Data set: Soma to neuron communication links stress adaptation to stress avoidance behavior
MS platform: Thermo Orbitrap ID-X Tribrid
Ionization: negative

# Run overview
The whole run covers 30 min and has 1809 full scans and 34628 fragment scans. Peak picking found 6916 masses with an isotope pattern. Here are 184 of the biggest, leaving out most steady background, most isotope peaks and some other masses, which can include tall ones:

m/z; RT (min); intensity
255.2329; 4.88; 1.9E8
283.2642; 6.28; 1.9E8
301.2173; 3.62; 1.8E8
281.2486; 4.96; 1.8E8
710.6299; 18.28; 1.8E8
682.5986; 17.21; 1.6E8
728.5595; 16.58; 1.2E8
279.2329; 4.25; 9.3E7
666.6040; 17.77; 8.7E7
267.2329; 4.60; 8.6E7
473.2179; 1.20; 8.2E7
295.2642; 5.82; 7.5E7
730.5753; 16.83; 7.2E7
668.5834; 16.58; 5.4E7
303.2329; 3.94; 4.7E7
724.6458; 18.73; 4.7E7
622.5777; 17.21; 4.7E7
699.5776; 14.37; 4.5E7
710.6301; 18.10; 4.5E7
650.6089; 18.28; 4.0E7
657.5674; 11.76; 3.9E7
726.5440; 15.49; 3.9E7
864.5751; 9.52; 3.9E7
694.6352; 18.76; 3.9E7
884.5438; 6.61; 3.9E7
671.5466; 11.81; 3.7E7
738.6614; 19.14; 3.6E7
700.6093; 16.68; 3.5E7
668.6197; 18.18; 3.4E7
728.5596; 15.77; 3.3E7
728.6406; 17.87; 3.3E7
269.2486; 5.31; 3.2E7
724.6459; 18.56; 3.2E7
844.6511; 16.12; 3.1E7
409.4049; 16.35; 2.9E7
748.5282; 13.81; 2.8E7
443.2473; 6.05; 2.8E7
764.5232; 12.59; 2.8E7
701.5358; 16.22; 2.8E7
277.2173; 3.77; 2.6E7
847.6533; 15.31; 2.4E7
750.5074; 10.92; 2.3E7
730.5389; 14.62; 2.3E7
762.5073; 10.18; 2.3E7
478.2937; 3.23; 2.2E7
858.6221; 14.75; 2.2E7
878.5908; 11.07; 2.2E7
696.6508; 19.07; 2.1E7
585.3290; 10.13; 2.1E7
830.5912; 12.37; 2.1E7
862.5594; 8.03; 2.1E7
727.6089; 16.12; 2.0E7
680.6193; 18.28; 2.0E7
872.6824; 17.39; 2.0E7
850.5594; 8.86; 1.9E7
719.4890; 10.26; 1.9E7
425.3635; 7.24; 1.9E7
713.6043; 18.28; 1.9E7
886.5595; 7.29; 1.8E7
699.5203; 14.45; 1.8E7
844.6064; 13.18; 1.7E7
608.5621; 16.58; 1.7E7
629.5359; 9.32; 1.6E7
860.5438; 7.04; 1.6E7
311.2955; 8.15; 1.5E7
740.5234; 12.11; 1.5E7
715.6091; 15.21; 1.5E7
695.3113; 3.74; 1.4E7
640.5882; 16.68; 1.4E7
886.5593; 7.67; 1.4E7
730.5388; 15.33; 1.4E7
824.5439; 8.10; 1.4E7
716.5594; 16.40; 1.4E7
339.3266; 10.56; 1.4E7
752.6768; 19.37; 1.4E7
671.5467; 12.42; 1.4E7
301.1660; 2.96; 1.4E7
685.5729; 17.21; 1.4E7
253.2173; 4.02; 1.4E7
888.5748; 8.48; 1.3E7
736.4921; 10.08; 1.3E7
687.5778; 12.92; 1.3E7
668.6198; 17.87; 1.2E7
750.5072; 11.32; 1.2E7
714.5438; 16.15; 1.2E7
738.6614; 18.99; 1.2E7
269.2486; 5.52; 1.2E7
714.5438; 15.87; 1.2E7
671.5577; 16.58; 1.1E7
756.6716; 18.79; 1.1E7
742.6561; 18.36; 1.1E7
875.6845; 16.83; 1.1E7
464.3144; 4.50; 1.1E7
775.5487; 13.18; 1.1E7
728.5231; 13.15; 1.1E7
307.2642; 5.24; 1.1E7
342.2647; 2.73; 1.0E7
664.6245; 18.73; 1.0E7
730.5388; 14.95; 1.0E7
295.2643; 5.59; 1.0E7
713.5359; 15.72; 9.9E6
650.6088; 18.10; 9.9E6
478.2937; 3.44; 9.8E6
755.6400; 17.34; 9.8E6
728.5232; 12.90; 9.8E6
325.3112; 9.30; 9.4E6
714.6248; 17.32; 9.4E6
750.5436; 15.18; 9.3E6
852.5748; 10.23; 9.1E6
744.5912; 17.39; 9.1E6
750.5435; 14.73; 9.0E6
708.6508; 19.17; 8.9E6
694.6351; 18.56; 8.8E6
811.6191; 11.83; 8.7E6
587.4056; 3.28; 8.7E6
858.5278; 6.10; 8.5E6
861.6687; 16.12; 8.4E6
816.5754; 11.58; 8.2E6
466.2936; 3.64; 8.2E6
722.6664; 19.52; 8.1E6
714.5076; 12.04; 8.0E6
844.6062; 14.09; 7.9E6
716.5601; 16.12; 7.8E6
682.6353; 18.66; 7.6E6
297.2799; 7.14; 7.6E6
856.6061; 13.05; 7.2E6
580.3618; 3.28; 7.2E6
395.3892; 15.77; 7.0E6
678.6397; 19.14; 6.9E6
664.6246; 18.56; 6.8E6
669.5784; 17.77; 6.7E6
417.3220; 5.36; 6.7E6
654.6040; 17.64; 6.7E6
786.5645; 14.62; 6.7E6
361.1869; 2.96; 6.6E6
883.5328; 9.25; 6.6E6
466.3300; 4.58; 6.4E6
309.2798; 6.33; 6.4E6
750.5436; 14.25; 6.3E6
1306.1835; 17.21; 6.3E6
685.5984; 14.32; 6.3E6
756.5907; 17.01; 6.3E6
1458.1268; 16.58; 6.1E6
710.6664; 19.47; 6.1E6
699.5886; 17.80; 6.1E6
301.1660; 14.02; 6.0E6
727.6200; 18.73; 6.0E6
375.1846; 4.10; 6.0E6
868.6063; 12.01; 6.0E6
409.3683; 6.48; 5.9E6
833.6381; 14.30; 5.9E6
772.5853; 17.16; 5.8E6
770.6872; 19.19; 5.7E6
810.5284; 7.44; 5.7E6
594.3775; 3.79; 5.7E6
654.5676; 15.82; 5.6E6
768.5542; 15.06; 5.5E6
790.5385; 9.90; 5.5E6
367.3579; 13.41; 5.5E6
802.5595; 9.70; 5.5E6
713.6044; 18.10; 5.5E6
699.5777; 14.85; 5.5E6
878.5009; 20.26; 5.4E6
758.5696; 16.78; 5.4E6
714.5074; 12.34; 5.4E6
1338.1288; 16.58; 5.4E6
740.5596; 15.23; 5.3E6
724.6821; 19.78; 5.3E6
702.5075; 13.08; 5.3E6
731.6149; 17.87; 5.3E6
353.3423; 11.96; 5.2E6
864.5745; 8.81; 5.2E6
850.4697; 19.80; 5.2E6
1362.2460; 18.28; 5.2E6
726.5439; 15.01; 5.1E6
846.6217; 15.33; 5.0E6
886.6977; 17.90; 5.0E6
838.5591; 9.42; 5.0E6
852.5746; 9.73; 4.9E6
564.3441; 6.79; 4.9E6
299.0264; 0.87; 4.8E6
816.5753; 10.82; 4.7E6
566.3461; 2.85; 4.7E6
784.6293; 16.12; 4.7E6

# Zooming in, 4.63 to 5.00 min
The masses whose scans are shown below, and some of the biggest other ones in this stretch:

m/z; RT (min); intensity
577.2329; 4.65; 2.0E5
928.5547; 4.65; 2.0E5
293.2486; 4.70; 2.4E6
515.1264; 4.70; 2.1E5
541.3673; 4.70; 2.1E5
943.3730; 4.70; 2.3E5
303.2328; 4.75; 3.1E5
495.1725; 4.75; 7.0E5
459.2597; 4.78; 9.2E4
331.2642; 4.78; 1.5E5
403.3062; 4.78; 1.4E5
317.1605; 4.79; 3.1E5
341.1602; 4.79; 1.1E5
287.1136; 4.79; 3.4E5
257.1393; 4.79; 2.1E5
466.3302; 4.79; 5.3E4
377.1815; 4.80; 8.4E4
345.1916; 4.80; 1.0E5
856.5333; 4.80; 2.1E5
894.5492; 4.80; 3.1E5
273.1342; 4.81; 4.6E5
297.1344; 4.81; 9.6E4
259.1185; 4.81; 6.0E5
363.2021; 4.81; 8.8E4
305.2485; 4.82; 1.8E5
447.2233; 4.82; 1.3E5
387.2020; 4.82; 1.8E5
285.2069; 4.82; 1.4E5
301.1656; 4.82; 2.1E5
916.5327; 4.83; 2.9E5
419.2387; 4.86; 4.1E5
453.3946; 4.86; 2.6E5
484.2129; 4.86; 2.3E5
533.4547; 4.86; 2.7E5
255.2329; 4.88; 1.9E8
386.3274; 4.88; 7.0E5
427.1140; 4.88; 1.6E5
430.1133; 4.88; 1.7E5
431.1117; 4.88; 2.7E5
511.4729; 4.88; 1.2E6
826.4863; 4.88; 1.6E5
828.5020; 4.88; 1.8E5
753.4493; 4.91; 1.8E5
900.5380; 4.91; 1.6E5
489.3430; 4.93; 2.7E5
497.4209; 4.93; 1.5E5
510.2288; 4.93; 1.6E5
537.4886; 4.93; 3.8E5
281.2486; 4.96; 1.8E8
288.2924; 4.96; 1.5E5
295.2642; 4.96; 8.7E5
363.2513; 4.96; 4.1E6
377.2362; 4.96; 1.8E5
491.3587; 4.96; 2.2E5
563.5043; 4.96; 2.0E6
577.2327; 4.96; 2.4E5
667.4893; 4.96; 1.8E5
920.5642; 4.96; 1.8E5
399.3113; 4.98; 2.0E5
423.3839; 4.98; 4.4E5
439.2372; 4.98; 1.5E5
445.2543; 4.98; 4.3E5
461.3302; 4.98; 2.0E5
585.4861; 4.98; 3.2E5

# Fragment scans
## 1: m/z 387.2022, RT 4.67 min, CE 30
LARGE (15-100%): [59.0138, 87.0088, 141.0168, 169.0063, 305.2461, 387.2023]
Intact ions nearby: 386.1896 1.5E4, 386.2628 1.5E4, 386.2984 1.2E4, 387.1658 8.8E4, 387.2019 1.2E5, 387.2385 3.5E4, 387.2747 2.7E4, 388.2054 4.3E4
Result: Composition C19H31O8-; not identified further. This scan alone may not settle the call. (p = 0.98) The spectrum may be mixed.
Peak formulas, by exact mass:
- m/z 387.2023 precursor
- m/z 87.0088 C3H3O3-
- m/z 59.0138 C2H3O2-

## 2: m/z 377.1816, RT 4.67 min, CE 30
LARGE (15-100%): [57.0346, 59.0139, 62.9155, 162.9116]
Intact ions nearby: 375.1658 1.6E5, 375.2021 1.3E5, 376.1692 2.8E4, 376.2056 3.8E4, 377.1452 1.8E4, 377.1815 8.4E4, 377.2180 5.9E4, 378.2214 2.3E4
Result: Ion formula probably C17H29O9-. (p = 0.64).
Peak formulas, by exact mass:
- m/z 59.0139 C2H3O2-
- m/z 57.0346 C3H5O-

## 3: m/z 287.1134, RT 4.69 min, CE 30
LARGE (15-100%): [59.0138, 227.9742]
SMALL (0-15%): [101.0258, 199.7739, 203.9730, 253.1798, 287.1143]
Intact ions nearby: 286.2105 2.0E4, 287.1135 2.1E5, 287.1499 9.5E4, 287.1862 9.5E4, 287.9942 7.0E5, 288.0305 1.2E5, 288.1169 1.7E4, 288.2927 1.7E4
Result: Composition C13H19O7-; not identified further. This scan alone may not settle the call. (p = 0.94) The spectrum may be mixed.
Peak formulas, by exact mass:
- m/z 287.1143 precursor
- m/z 59.0138 C2H3O2-

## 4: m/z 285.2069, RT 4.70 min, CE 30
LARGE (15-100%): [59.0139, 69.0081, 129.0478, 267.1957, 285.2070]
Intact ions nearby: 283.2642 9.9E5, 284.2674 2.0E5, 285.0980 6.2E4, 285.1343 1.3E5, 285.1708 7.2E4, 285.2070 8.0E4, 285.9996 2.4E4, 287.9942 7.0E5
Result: Likely formula C16H30O4 ([M-H]-, ion C16H29O4-). (p = 0.83) The spectrum may be mixed.
Peak formulas, by exact mass:
- m/z 285.2070 precursor
- m/z 267.1957 C16H27O3- (H2O lost)
- m/z 59.0139 C2H3O2-

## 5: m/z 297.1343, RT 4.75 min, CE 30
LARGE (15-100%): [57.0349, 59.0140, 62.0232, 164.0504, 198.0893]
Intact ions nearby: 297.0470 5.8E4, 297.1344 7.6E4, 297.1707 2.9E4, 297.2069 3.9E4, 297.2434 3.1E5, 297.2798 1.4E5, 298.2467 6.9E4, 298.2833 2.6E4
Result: Ion formula probably C15H21O6-. (p = 0.72) The spectrum may be mixed.
Peak formulas, by exact mass:
- m/z 198.0893 C10H14O4-•
- m/z 59.0140 C2H3O2-
- m/z 57.0349 C3H5O-

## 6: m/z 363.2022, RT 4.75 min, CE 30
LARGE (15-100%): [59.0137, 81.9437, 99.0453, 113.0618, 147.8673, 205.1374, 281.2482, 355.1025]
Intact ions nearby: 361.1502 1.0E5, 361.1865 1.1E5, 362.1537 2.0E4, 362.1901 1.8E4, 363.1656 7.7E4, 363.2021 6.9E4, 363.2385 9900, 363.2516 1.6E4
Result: Ion formula probably C17H31O8-. This scan alone may not settle the call. The spectrum may be mixed.

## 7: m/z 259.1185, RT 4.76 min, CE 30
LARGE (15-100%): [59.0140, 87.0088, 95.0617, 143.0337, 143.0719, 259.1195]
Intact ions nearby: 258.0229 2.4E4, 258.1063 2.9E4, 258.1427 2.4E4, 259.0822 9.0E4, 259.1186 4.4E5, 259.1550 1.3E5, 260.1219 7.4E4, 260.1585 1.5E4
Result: Likely formula C12H20O6 ([M-H]-, ion C12H19O6-). (p = 0.74).
Peak formulas, by exact mass:
- m/z 259.1195 precursor
- m/z 143.0719 C7H11O3-
- m/z 87.0088 C3H3O3-
- m/z 59.0140 C2H3O2-

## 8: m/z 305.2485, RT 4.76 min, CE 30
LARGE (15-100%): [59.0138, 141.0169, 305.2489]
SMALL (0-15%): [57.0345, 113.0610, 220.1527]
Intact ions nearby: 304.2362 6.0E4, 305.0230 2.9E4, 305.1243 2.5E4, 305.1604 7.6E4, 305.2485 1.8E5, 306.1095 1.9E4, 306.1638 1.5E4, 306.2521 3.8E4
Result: A weak lead: FA 20:3, C20H34O2, [M-H]-. (p = 0.51).
Peak formulas, by exact mass:
- m/z 305.2489 precursor
- m/z 113.0610 C6H9O2-
- m/z 59.0138 C2H3O2-
- m/z 57.0345 C3H5O-

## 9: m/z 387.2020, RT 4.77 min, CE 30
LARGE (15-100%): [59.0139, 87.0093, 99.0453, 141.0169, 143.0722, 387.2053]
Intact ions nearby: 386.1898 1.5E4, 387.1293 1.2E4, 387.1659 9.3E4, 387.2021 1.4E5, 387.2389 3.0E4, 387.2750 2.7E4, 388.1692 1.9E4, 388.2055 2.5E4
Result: No confident match or formula. The spectrum may be mixed.

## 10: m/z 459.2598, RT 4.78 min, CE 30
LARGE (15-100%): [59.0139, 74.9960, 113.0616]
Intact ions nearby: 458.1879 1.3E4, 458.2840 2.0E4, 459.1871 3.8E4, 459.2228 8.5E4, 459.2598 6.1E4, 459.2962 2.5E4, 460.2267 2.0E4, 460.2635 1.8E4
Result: Ion formula probably C23H39O9-. This scan alone may not settle the call. (p = 0.71) The spectrum may be mixed.
Peak formulas, by exact mass:
- m/z 113.0616 C6H9O2-
- m/z 59.0139 C2H3O2-

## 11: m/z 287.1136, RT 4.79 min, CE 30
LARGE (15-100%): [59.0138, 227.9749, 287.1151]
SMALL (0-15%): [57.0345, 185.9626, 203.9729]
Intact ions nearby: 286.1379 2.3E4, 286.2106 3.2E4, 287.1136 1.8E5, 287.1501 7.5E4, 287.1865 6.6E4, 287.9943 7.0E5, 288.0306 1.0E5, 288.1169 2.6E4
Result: Ion formula probably C13H19O7-. (p = 0.56).
Peak formulas, by exact mass:
- m/z 287.1151 precursor
- m/z 59.0138 C2H3O2-
- m/z 57.0345 C3H5O-

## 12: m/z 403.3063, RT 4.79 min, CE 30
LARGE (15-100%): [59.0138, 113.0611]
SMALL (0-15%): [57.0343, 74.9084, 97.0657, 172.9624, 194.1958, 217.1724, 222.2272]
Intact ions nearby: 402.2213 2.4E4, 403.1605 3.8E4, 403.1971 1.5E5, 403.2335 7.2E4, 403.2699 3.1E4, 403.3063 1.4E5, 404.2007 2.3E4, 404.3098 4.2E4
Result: Ion formula probably C22H43O6-. (p = 0.57) The spectrum may be mixed.
Peak formulas, by exact mass:
- m/z 113.0611 C6H9O2-
- m/z 97.0657 C6H9O-
- m/z 59.0138 C2H3O2-
- m/z 57.0343 C3H5O-

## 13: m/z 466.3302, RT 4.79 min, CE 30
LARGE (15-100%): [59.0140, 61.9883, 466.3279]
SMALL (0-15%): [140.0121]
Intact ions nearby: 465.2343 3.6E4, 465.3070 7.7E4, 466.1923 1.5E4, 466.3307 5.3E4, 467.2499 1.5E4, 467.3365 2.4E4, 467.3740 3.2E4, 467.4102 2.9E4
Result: Ion formula probably C23H49NO6P-. (p = 0.62).
Peak formulas, by exact mass:
- m/z 466.3279 precursor
- m/z 140.0121 C2H7NO4P-
- m/z 59.0140 C2H3O2-

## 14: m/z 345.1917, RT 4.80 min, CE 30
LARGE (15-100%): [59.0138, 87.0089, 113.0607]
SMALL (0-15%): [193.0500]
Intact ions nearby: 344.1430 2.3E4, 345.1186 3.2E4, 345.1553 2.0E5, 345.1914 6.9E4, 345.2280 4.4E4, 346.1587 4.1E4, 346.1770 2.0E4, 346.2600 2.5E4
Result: Composition C17H29O7-; not identified further. (p = 0.97).
Peak formulas, by exact mass:
- m/z 113.0607 C6H9O2-
- m/z 87.0089 C3H3O3-
- m/z 59.0138 C2H3O2-

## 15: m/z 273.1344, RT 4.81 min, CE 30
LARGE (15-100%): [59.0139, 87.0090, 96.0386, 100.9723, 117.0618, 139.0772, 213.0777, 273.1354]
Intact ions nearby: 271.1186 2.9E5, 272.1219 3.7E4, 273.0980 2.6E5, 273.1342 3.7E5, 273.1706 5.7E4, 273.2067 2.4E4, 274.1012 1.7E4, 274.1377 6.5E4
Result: Composition C13H21O6-; not identified further. (p = 0.99).
Peak formulas, by exact mass:
- m/z 273.1354 precursor
- m/z 213.0777 C10H13O5- (C3H8O lost)
- m/z 139.0772 C8H11O2-
- m/z 87.0090 C3H3O3-
- m/z 59.0139 C2H3O2-

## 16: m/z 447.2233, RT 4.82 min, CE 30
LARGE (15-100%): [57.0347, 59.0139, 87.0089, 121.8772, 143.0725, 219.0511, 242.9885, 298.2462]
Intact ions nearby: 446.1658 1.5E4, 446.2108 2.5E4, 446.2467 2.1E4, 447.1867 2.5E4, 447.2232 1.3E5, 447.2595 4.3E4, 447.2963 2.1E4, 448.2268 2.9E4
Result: Ion formula probably C21H35O10-. (p = 0.77).
Peak formulas, by exact mass:
- m/z 219.0511 C8H11O7-
- m/z 87.0089 C3H3O3-
- m/z 59.0139 C2H3O2-
- m/z 57.0347 C3H5O-

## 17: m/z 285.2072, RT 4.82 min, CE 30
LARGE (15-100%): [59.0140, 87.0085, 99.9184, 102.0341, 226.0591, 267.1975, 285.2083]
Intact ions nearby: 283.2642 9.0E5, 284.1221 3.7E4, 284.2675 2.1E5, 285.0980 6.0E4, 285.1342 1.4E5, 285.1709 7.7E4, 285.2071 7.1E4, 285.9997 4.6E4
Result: Composition C16H29O4-; not identified further. (p = 1.00).
Peak formulas, by exact mass:
- m/z 285.2083 precursor
- m/z 267.1975 C16H27O3- (H2O lost)
- m/z 87.0085 C3H3O3-
- m/z 59.0140 C2H3O2-

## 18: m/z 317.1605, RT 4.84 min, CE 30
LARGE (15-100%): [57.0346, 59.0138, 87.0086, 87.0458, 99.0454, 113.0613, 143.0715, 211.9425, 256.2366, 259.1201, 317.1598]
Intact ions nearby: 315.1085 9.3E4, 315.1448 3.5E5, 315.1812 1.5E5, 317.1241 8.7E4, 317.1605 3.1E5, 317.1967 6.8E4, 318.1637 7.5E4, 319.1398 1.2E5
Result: Composition C15H25O7-; not identified further. (p = 0.92).
Peak formulas, by exact mass:
- m/z 317.1598 precursor
- m/z 143.0715 C7H11O3-
- m/z 113.0613 C6H9O2-
- m/z 99.0454 C5H7O2-
- m/z 87.0458 C4H7O2-
- m/z 87.0086 C3H3O3-
- m/z 59.0138 C2H3O2-
- m/z 57.0346 C3H5O-

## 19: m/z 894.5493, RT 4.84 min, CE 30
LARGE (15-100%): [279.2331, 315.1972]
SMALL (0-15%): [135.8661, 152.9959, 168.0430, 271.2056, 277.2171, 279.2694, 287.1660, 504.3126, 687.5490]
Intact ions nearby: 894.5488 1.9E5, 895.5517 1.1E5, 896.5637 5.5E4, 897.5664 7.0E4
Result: Likely formula C46H78NO10P ([M+CH3COO]-, ion C48H81NO12P-). (p = 0.74).
Peak formulas, by exact mass:
- m/z 687.5490 C43H76O4P-
- m/z 315.1972 C20H27O3-
- m/z 287.1660 C18H23O3-
- m/z 279.2694 C19H35O-
- m/z 279.2331 C18H31O2-
- m/z 277.2171 C18H29O2-
- m/z 168.0430 C4H11NO4P-
- m/z 152.9959 C3H6O5P-

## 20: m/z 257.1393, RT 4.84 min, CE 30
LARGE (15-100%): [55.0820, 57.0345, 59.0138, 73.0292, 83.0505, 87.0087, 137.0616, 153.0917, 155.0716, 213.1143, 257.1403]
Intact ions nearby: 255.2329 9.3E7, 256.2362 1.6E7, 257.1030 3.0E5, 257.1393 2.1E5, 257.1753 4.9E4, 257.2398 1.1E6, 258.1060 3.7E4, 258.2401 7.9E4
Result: Composition C13H21O5-; not identified further. (p = 1.00).
Peak formulas, by exact mass:
- m/z 257.1403 precursor
- m/z 213.1143 C11H17O4- (C2H4O lost)
- m/z 155.0716 C8H11O3-
- m/z 153.0917 C9H13O2-
- m/z 137.0616 C8H9O2-
- m/z 87.0087 C3H3O3-
- m/z 83.0505 C5H7O-
- m/z 73.0292 C3H5O2-
- m/z 59.0138 C2H3O2-
- m/z 57.0345 C3H5O-

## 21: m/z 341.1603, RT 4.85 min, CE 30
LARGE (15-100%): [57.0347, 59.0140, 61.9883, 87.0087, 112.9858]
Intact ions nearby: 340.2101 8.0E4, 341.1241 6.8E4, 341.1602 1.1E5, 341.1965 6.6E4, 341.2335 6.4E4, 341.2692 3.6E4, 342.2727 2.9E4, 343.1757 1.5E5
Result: Composition C17H25O7-; not identified further. (p = 0.90).
Peak formulas, by exact mass:
- m/z 87.0087 C3H3O3-
- m/z 59.0140 C2H3O2-
- m/z 57.0347 C3H5O-

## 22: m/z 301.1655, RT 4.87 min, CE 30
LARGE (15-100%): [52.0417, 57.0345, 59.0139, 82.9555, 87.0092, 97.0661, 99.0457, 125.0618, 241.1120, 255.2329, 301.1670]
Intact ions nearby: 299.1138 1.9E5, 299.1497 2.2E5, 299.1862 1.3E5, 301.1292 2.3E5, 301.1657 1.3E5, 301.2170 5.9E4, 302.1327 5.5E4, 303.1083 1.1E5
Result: Composition C15H25O6-; not identified further. (p = 0.98).
Peak formulas, by exact mass:
- m/z 301.1670 precursor
- m/z 99.0457 C5H7O2-
- m/z 97.0661 C6H9O-
- m/z 87.0092 C3H3O3-
- m/z 59.0139 C2H3O2-
- m/z 57.0345 C3H5O-

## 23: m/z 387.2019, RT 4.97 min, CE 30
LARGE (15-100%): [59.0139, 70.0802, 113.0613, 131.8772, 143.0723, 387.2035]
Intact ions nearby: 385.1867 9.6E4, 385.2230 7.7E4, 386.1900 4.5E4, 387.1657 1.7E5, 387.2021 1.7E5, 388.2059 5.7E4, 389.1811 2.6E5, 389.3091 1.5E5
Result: Ion formula probably C19H31O8-. (p = 0.85).
Peak formulas, by exact mass:
- m/z 387.2035 precursor
- m/z 143.0723 C7H11O3-
- m/z 113.0613 C6H9O2-
- m/z 59.0139 C2H3O2-

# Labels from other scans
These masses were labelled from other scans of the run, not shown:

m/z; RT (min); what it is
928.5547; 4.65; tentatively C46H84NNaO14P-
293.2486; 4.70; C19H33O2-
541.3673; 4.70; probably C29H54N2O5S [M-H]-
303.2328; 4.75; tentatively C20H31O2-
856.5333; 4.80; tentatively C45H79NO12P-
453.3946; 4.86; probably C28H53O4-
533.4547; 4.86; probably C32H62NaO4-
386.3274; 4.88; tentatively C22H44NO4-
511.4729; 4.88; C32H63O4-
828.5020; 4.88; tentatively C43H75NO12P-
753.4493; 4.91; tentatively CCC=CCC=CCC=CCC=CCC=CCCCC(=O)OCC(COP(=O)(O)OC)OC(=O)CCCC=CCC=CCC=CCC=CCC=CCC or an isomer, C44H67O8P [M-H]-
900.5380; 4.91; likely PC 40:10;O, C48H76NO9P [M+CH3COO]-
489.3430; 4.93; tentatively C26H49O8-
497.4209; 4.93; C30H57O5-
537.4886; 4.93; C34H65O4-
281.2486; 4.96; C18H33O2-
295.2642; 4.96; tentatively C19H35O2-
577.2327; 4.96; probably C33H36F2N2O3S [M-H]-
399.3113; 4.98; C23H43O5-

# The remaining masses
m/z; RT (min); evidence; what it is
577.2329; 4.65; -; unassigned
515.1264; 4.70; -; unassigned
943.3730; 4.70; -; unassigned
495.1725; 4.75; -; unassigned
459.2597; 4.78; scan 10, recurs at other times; tentatively C23H39O9- (the spectrum may be mixed) (perhaps background, or a peak's tail)
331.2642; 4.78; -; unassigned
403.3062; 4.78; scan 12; tentatively C22H43O6- (the spectrum may be mixed)
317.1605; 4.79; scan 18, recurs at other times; C15H25O7- (perhaps background, or a peak's tail)
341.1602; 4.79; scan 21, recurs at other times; C17H25O7- (perhaps background, or a peak's tail)
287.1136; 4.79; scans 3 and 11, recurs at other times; probably C13H19O7- (the spectrum may be mixed) (perhaps background, or a peak's tail)
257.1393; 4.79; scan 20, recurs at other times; C13H21O5- (perhaps background, or a peak's tail)
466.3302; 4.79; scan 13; tentatively C23H49NO6P-
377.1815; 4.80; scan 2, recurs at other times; tentatively C17H29O9- (perhaps background, or a peak's tail)
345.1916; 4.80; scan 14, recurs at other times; C17H29O7- (perhaps background, or a peak's tail)
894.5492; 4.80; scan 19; probably C46H78NO10P [M+CH3COO]-
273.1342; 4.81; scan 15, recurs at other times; C13H21O6- (perhaps background, or a peak's tail)
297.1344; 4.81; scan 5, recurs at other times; tentatively C15H21O6- (the spectrum may be mixed) (perhaps background, or a peak's tail)
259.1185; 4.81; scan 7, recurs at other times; probably C12H20O6 [M-H]- (perhaps background, or a peak's tail)
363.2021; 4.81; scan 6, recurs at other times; tentatively C17H31O8- (the spectrum may be mixed) (perhaps background, or a peak's tail)
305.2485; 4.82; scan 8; tentatively FA 20:3, C20H34O2 [M-H]-
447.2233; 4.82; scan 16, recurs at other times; tentatively C21H35O10- (perhaps background, or a peak's tail)
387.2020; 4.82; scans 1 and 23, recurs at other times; probably C19H31O8- (the spectrum may be mixed) (perhaps background, or a peak's tail)
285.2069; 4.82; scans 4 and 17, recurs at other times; probably C16H30O4 [M-H]- (the spectrum may be mixed) (perhaps background, or a peak's tail)
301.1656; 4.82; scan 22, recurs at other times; C15H25O6- (perhaps background, or a peak's tail)
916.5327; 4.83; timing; probably [M-H+CH3COONa]- of the molecule that gives 894.5492 (C46H78NO10P)
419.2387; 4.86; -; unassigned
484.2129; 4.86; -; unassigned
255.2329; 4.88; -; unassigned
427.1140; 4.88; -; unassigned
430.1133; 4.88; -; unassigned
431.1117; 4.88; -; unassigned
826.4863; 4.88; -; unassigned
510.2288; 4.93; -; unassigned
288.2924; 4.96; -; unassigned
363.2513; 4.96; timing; probably [M-H+CH3COONa]- of the molecule that gives 281.2486 (C18H34O2)
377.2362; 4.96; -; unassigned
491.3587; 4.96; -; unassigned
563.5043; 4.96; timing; probably [2M-H]- of the molecule that gives 281.2486 (C18H34O2)
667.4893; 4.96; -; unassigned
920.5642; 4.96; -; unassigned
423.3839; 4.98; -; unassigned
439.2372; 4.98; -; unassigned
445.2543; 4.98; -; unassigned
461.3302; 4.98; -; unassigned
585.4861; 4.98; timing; probably [2M+Na-2H]- of the molecule that gives 281.2486 (C18H34O2)

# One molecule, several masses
- At 4.80 min, 2 masses probably come from one molecule, C46H78NO10P: 894.5492 [M+CH3COO]- and 916.5327 [M-H+CH3COONa]-.
- At 4.96 min, 4 masses probably come from one molecule, C18H34O2: 281.2486 [M-H]-, 363.2513 [M-H+CH3COONa]-, 563.5043 [2M-H]- and 585.4861 [2M+Na-2H]-.